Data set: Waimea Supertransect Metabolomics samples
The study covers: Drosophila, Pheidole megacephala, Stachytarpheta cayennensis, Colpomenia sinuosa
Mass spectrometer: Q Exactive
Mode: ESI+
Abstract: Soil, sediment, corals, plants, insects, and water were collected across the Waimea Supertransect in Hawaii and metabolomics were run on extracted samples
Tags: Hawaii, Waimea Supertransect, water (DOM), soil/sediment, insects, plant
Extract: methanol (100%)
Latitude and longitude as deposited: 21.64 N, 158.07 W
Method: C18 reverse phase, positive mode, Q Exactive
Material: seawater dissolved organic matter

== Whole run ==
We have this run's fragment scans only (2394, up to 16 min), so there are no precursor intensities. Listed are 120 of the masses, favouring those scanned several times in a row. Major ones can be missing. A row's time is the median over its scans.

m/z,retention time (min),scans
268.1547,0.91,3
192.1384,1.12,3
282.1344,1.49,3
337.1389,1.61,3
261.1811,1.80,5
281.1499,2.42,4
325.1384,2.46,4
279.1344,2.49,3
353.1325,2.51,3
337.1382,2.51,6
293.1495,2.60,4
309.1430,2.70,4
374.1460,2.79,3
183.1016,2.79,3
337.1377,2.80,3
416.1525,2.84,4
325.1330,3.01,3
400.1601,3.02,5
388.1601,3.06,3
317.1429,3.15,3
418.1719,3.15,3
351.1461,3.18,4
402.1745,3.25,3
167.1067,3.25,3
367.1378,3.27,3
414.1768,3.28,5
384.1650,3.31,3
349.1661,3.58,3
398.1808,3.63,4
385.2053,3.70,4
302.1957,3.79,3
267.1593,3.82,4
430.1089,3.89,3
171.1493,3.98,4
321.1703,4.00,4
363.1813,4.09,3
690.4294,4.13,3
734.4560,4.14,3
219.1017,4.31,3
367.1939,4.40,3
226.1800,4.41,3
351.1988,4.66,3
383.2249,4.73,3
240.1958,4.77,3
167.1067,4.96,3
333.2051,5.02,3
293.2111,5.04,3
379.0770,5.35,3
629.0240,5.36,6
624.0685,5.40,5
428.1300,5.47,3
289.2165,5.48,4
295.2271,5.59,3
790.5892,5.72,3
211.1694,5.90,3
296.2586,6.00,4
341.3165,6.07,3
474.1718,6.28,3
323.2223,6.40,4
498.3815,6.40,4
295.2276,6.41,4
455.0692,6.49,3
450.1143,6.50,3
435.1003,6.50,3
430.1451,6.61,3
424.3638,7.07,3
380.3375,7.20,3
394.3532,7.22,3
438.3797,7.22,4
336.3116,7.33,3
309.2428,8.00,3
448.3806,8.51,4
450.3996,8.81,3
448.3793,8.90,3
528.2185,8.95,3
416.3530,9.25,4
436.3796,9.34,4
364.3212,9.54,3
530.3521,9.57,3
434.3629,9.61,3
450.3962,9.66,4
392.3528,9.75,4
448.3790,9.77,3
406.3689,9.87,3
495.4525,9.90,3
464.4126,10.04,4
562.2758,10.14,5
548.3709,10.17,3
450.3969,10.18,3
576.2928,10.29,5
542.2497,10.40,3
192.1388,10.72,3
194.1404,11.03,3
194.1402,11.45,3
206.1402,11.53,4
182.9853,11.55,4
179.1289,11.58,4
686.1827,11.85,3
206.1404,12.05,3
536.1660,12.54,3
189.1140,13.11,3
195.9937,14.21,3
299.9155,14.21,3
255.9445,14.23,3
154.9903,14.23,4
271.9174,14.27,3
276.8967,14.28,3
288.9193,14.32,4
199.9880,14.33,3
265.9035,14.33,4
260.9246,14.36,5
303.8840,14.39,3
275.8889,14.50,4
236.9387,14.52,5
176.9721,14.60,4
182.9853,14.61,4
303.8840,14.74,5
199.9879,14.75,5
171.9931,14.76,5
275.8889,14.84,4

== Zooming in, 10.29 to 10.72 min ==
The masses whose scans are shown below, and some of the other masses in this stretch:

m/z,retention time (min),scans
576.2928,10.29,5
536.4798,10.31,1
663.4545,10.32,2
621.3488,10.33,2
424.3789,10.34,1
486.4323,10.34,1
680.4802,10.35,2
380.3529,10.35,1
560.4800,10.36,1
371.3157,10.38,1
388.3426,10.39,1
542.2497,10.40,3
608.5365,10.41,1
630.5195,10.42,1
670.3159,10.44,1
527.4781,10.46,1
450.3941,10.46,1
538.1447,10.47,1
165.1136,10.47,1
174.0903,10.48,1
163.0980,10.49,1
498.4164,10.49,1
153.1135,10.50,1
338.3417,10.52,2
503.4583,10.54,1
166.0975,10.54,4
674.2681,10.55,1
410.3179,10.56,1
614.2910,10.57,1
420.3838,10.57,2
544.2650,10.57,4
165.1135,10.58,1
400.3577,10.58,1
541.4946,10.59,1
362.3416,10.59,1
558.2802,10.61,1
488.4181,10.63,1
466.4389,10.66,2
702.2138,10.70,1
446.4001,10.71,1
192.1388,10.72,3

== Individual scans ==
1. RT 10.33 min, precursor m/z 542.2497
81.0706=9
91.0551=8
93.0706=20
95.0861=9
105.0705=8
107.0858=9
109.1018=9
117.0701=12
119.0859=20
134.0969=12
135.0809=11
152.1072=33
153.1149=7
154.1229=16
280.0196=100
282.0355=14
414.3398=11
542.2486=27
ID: By mass alone: 135.0809 C9H11O+, 134.0969 C9H12N+, 119.0859 C9H11+, 117.0701 C9H9+, 109.1018 C8H13+, 107.0858 C8H11+, 105.0705 C8H9+, 95.0861 C7H11+, 93.0706 C7H9+, 91.0551 C7H7+, 81.0706 C6H9+. Formula: undetermined. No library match.

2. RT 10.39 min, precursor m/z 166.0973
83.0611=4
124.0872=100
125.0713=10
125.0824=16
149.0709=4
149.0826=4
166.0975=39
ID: Likely formula C8H11N3O ([M+H]+, ion C8H12N3O+).
Peaks: 124.0872 C6H10N3+ loss of C2H2O; 125.0713 C6H9N2O+ loss of C2H3N; 149.0709 C8H9N2O+ loss of NH3; 166.0975 C8H12N3O+ precursor
Structure candidates for C8H11N3O [M+H]+, most likely first: N-(2,5-dimethylpyrimidin-4-yl)acetamide, CC(=O)Nc1nc(C)ncc1C (in silico), p=0.09; CC(=O)Nc1cnc(C)nc1C (in silico), p=0.04; CC(=O)Nc1nc(C)cnc1C (in silico), p=0.04; other, p=0.83

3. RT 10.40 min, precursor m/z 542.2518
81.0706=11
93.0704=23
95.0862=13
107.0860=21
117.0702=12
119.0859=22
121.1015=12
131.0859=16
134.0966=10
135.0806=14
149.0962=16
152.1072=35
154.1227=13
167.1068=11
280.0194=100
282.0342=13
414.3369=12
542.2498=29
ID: By mass alone: 134.0966 C9H12N+, 131.0859 C10H11+, 121.1015 C9H13+, 119.0859 C9H11+, 117.0702 C9H9+, 107.0860 C8H11+, 95.0862 C7H11+, 93.0704 C7H9+, 81.0706 C6H9+. Formula: undetermined. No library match.

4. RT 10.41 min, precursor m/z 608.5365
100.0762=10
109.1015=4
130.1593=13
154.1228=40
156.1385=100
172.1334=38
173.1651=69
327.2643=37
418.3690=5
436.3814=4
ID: By mass alone: 130.1593 C8H20N+, 100.0762 C5H10NO+. Formula candidates: C36H70N3O4+ 0.25. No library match.

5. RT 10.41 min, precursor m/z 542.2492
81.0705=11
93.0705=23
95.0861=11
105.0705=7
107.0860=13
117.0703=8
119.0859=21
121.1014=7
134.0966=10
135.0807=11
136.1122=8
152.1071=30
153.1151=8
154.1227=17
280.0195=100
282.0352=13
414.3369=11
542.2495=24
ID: By mass alone: 136.1122 C9H14N+, 134.0966 C9H12N+, 121.1014 C9H13+, 119.0859 C9H11+, 117.0703 C9H9+, 107.0860 C8H11+, 105.0705 C8H9+, 95.0861 C7H11+, 93.0705 C7H9+, 81.0705 C6H9+. Formula: undetermined. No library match.

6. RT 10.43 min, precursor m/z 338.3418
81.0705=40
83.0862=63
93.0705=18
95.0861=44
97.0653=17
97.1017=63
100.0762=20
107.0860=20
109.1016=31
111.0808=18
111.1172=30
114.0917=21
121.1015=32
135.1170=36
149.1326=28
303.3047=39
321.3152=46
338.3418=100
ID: Likely formula C22H43NO ([M+H]+, ion C22H44NO+).
Peaks: 81.0705 C6H9+; 83.0862 C6H11+; 93.0705 C7H9+; 95.0861 C7H11+; 97.0653 C6H9O+; 97.1017 C7H13+; 100.0762 C5H10NO+; 107.0860 C8H11+; 109.1016 C8H13+; 111.0808 C7H11O+; 111.1172 C8H15+; 114.0917 C6H12NO+; 121.1015 C9H13+; 135.1170 C10H15+; 149.1326 C11H17+; 303.3047 C22H39+ loss of H2O + NH3; 321.3152 C22H41O+ loss of NH3; 338.3418 C22H44NO+ precursor

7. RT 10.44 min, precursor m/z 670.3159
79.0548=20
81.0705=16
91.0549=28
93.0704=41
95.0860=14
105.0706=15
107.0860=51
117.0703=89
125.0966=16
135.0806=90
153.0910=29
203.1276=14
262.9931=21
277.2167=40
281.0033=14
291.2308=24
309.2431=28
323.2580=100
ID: By mass alone: 125.0966 C8H13O+, 117.0703 C9H9+, 107.0860 C8H11+, 105.0706 C8H9+, 95.0860 C7H11+, 93.0704 C7H9+, 91.0549 C7H7+, 81.0705 C6H9+, 79.0548 C6H7+. Possible markers: 91.0549 (benzyl or tropylium). Formula candidates: C35H48N3O8S+ 0.08. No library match.

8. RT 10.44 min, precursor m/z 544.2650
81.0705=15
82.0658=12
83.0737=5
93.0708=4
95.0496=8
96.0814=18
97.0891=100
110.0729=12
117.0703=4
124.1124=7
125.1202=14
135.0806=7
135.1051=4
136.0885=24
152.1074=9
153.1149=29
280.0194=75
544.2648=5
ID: By mass alone: 152.1074 C9H14NO+, 124.1124 C8H14N+, 96.0814 C6H10N+, 95.0496 C6H7O+, 82.0658 C5H8N+, 81.0705 C6H9+. Formula: undetermined. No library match.

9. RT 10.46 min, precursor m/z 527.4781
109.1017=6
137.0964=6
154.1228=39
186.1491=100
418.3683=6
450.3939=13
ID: Ion formula probably C31H63N2O4+.
Peaks: 109.1017 C8H13+; 137.0964 C9H13O+; 154.1228 C9H16NO+; 186.1491 C10H20NO2+

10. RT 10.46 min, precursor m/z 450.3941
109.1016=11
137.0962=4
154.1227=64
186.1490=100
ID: Ion formula C28H52NO3+; adduct and structure open.
Peaks: 109.1016 C8H13+; 137.0962 C9H13O+; 154.1227 C9H16NO+; 186.1490 C10H20NO2+

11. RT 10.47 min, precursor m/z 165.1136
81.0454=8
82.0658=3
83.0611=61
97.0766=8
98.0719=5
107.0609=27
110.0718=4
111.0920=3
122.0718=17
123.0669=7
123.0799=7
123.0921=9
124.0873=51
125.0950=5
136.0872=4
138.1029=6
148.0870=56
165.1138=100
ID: Ion formula C8H13N4+; adduct and structure open.
Peaks: 81.0454 C4H5N2+ loss of C4H8N2; 82.0658 C5H8N+ loss of C3H5N3; 83.0611 C4H7N2+ loss of C4H6N2; 97.0766 C5H9N2+ loss of C3H4N2; 98.0719 C4H8N3+ loss of C4H5N; 107.0609 C6H7N2+ loss of C2H6N2; 110.0718 C5H8N3+ loss of C3H5N; 111.0920 C6H11N2+ loss of C2H2N2; 122.0718 C6H8N3+ loss of C2H5N; 123.0669 C5H7N4+ loss of C3H6; 123.0799 C6H9N3+•; 123.0921 C7H11N2+ loss of CH2N2; 124.0873 C6H10N3+ loss of C2H3N; 136.0872 C7H10N3+ loss of CH3N; 138.1029 C7H12N3+ loss of HCN; 148.0870 C8H10N3+ loss of NH3; 165.1138 C8H13N4+ precursor

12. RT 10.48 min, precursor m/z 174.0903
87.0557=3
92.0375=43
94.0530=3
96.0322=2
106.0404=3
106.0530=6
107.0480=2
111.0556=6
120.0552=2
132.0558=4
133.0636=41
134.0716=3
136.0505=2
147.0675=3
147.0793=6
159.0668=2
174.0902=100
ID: Neutral losses: HCN to 147.0793. By mass alone: 134.0716 C7H8N3+, 132.0558 C7H6N3+, 106.0404 C5H4N3+. Formula: undetermined. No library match.

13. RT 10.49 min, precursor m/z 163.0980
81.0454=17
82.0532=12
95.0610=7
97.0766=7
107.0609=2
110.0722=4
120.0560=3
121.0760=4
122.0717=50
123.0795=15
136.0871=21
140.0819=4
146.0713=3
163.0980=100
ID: Ion formula C8H11N4+; adduct and structure open.
Peaks: 81.0454 C4H5N2+ loss of C4H6N2; 95.0610 C5H7N2+ loss of C3H4N2; 97.0766 C5H9N2+ loss of C3H2N2; 107.0609 C6H7N2+ loss of C2H4N2; 110.0722 C5H8N3+ loss of C3H3N; 120.0560 C6H6N3+ loss of C2H5N; 121.0760 C7H9N2+ loss of CH2N2; 122.0717 C6H8N3+ loss of C2H3N; 123.0795 C6H9N3+•; 136.0871 C7H10N3+ loss of HCN; 146.0713 C8H8N3+ loss of NH3; 163.0980 C8H11N4+ precursor

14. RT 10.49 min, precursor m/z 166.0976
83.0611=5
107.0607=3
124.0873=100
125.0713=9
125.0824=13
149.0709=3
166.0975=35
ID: Likely formula C8H11N3O ([M+H]+, ion C8H12N3O+).
Peaks: 83.0611 C4H7N2+ loss of C4H5NO; 124.0873 C6H10N3+ loss of C2H2O; 125.0713 C6H9N2O+ loss of C2H3N; 166.0975 C8H12N3O+ precursor
Structure candidates for C8H11N3O [M+H]+, most likely first: N-(2,5-dimethylpyrimidin-4-yl)acetamide, CC(=O)Nc1nc(C)ncc1C (in silico), p=0.09; CC(=O)Nc1cnc(C)nc1C (in silico), p=0.04; CC(=O)Nc1nc(C)cnc1C (in silico), p=0.04; other, p=0.83

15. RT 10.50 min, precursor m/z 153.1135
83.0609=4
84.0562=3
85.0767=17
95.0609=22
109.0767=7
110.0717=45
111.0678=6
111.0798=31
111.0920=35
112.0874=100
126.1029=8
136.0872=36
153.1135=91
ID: Ion formula C7H13N4+; adduct and structure open.
Peaks: 83.0609 C4H7N2+ loss of C3H6N2; 85.0767 C4H9N2+ loss of C3H4N2; 95.0609 C5H7N2+ loss of C2H6N2; 109.0767 C6H9N2+ loss of CH4N2; 110.0717 C5H8N3+ loss of C2H5N; 111.0678 C4H7N4+ loss of C3H6; 111.0920 C6H11N2+ loss of CH2N2; 112.0874 C5H10N3+ loss of C2H3N; 126.1029 C6H12N3+ loss of HCN; 136.0872 C7H10N3+ loss of NH3; 153.1135 C7H13N4+ precursor

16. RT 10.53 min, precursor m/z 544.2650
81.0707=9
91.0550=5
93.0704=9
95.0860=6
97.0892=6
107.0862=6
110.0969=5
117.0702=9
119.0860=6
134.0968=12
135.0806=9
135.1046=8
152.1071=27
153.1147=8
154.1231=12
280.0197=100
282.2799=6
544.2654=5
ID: By mass alone: 154.1231 C9H16NO+, 134.0968 C9H12N+, 119.0860 C9H11+, 117.0702 C9H9+, 110.0969 C7H12N+, 107.0862 C8H11+, 95.0860 C7H11+, 93.0704 C7H9+, 91.0550 C7H7+, 81.0707 C6H9+. Formula: undetermined. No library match.

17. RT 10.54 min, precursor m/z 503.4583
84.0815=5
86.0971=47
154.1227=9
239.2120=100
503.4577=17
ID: Formula candidates: C32H59N2O2+ 0.82. The first would be C32H58N2O2 as [M+H]+. Assuming C32H59N2O2+: assigned product ions: 239.2120 C14H27N2O+, 154.1227 C9H16NO+, 86.0971 C5H12N+, 84.0815 C5H10N+. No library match.

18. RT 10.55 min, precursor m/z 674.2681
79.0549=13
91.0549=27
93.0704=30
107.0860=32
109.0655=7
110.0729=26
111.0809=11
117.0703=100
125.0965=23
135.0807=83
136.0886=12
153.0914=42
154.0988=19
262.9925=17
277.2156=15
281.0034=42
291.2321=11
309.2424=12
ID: By mass alone: 125.0965 C8H13O+, 117.0703 C9H9+, 111.0809 C7H11O+, 109.0655 C7H9O+, 107.0860 C8H11+, 93.0704 C7H9+, 91.0549 C7H7+, 79.0549 C6H7+. Possible markers: 91.0549 (benzyl or tropylium). Formula candidates: C30H44NO16+ 0.15. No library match.

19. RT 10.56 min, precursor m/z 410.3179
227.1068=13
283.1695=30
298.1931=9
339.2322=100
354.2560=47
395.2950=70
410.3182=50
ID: Neutral losses: C4H8 to 354.2560. Formula candidates: C26H40N3O+ 0.15. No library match.

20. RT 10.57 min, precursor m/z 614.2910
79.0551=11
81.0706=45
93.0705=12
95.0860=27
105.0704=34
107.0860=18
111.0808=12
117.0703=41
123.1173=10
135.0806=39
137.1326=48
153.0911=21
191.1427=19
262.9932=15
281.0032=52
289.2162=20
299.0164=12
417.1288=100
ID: By mass alone: 137.1326 C10H17+, 123.1173 C9H15+, 117.0703 C9H9+, 111.0808 C7H11O+, 107.0860 C8H11+, 105.0704 C8H9+, 95.0860 C7H11+, 93.0705 C7H9+, 81.0706 C6H9+, 79.0551 C6H7+. Formula: undetermined. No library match.

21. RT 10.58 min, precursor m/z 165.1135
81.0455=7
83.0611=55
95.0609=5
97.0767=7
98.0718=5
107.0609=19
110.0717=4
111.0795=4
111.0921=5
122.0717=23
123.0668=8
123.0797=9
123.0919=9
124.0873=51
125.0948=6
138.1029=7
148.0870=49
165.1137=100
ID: Ion formula C8H13N4+; adduct and structure open.
Peaks: 81.0455 C4H5N2+ loss of C4H8N2; 83.0611 C4H7N2+ loss of C4H6N2; 95.0609 C5H7N2+ loss of C3H6N2; 97.0767 C5H9N2+ loss of C3H4N2; 98.0718 C4H8N3+ loss of C4H5N; 107.0609 C6H7N2+ loss of C2H6N2; 110.0717 C5H8N3+ loss of C3H5N; 111.0921 C6H11N2+ loss of C2H2N2; 122.0717 C6H8N3+ loss of C2H5N; 123.0668 C5H7N4+ loss of C3H6; 123.0797 C6H9N3+•; 123.0919 C7H11N2+ loss of CH2N2; 124.0873 C6H10N3+ loss of C2H3N; 138.1029 C7H12N3+ loss of HCN; 148.0870 C8H10N3+ loss of NH3; 165.1137 C8H13N4+ precursor

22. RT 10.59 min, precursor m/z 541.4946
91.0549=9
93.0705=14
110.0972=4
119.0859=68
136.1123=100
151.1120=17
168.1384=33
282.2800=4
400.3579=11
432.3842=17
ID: Formula candidates: C32H65N2O4+ 0.75. Assuming C32H65N2O4+: fragment formulas: 282.2800 C18H36NO+, 168.1384 C10H18NO+, 151.1120 C10H15O+, 136.1123 C9H14N+, 119.0859 C9H11+, 110.0972 C7H12N+, 93.0705 C7H9+, 91.0549 C7H7+. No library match.

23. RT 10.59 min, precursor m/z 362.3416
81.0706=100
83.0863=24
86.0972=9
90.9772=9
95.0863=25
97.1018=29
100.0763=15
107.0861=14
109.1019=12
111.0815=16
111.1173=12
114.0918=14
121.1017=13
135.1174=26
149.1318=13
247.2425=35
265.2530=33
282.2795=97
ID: Likely formula C24H43NO ([M+H]+, ion C24H44NO+).
Peaks: 81.0706 C6H9+; 83.0863 C6H11+; 86.0972 C5H12N+; 95.0863 C7H11+; 97.1018 C7H13+; 100.0763 C5H10NO+; 107.0861 C8H11+; 109.1019 C8H13+; 111.0815 C7H11O+; 111.1173 C8H15+; 114.0918 C6H12NO+; 121.1017 C9H13+; 135.1174 C10H15+; 247.2425 C18H31+; 265.2530 C18H33O+ loss of C6H11N; 282.2795 C18H36NO+ loss of C6H8

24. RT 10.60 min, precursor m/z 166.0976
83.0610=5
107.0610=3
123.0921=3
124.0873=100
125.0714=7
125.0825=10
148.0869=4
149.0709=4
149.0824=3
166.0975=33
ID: Likely formula C8H11N3O ([M+H]+, ion C8H12N3O+).
Peaks: 83.0610 C4H7N2+ loss of C4H5NO; 124.0873 C6H10N3+ loss of C2H2O; 125.0714 C6H9N2O+ loss of C2H3N; 149.0709 C8H9N2O+ loss of NH3; 166.0975 C8H12N3O+ precursor
Structure candidates for C8H11N3O [M+H]+, most likely first: N-(2,5-dimethylpyrimidin-4-yl)acetamide, CC(=O)Nc1nc(C)ncc1C (in silico), p=0.09; CC(=O)Nc1cnc(C)nc1C (in silico), p=0.04; CC(=O)Nc1nc(C)cnc1C (in silico), p=0.04; other, p=0.83

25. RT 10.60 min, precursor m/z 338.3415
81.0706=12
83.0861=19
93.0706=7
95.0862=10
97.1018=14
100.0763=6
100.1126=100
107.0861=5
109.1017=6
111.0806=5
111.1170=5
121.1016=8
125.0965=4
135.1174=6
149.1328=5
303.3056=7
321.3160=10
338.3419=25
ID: Likely formula C22H43NO ([M+H]+, ion C22H44NO+).
Peaks: 81.0706 C6H9+; 83.0861 C6H11+; 93.0706 C7H9+; 95.0862 C7H11+; 97.1018 C7H13+; 100.0763 C5H10NO+; 100.1126 C6H14N+; 107.0861 C8H11+; 109.1017 C8H13+; 111.0806 C7H11O+; 111.1170 C8H15+; 121.1016 C9H13+; 135.1174 C10H15+; 149.1328 C11H17+; 303.3056 C22H39+ loss of H2O + NH3; 321.3160 C22H41O+ loss of NH3; 338.3419 C22H44NO+ precursor

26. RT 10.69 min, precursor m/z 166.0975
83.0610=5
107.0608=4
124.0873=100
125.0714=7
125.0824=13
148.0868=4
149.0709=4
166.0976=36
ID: Ion formula C8H12N3O+; adduct and structure open.
Peaks: 83.0610 C4H7N2+ loss of C4H5NO; 124.0873 C6H10N3+ loss of C2H2O; 125.0714 C6H9N2O+ loss of C2H3N; 149.0709 C8H9N2O+ loss of NH3; 166.0976 C8H12N3O+ precursor

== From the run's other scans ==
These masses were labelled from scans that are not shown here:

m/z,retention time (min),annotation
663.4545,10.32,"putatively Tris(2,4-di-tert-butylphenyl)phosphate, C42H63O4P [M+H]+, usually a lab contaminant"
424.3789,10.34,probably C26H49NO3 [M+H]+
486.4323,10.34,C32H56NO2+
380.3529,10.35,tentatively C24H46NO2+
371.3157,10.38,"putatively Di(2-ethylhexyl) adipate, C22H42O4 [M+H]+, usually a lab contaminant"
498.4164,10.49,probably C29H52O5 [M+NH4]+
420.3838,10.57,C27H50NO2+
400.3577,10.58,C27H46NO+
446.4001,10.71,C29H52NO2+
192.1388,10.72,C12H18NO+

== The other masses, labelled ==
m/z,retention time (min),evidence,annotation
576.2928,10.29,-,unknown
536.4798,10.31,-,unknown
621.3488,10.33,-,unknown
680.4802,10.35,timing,"probably [M+NH4]+ of the molecule that gives 663.4545 (putatively Tris(2,4-di-tert-butylphenyl)phosphate), usually a lab contaminant"
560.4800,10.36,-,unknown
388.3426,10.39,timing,"probably [M+NH4]+ of the molecule that gives 371.3157 (putatively Di(2-ethylhexyl) adipate), usually a lab contaminant"
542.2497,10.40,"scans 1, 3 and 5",unknown
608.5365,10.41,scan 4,unknown
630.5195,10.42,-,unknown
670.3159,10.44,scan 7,unknown
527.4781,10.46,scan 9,tentatively C31H63N2O4+
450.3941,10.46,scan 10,C28H52NO3+
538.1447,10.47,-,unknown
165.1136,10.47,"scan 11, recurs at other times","C8H13N4+ (perhaps background, or a peak's tail)"
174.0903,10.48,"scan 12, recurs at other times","unknown (perhaps background, or a peak's tail)"
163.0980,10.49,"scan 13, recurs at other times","C8H11N4+ (perhaps background, or a peak's tail)"
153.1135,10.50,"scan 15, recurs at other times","C7H13N4+ (perhaps background, or a peak's tail)"
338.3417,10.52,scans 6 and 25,probably C22H43NO [M+H]+
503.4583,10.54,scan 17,unknown
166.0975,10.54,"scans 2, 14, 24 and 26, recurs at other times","probably C8H11N3O [M+H]+ (perhaps background, or a peak's tail)"
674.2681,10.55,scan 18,unknown
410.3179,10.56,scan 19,unknown
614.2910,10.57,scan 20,unknown
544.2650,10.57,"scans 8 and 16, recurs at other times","unknown (perhaps background, or a peak's tail)"
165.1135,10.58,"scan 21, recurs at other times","C8H13N4+ (perhaps background, or a peak's tail)"
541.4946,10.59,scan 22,unknown
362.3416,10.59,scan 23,probably C24H43NO [M+H]+
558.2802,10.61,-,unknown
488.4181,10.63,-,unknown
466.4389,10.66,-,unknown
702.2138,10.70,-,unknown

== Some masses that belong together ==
- At 10.32 min, 2 masses probably come from one molecule, putatively Tris(2,4-di-tert-butylphenyl)phosphate (C42H63O4P), usually a lab contaminant: 663.4545 [M+H]+ and 680.4802 [M+NH4]+.
- At 10.38 min, 2 masses probably come from one molecule, putatively Di(2-ethylhexyl) adipate (C22H42O4), usually a lab contaminant: 371.3157 [M+H]+ and 388.3426 [M+NH4]+.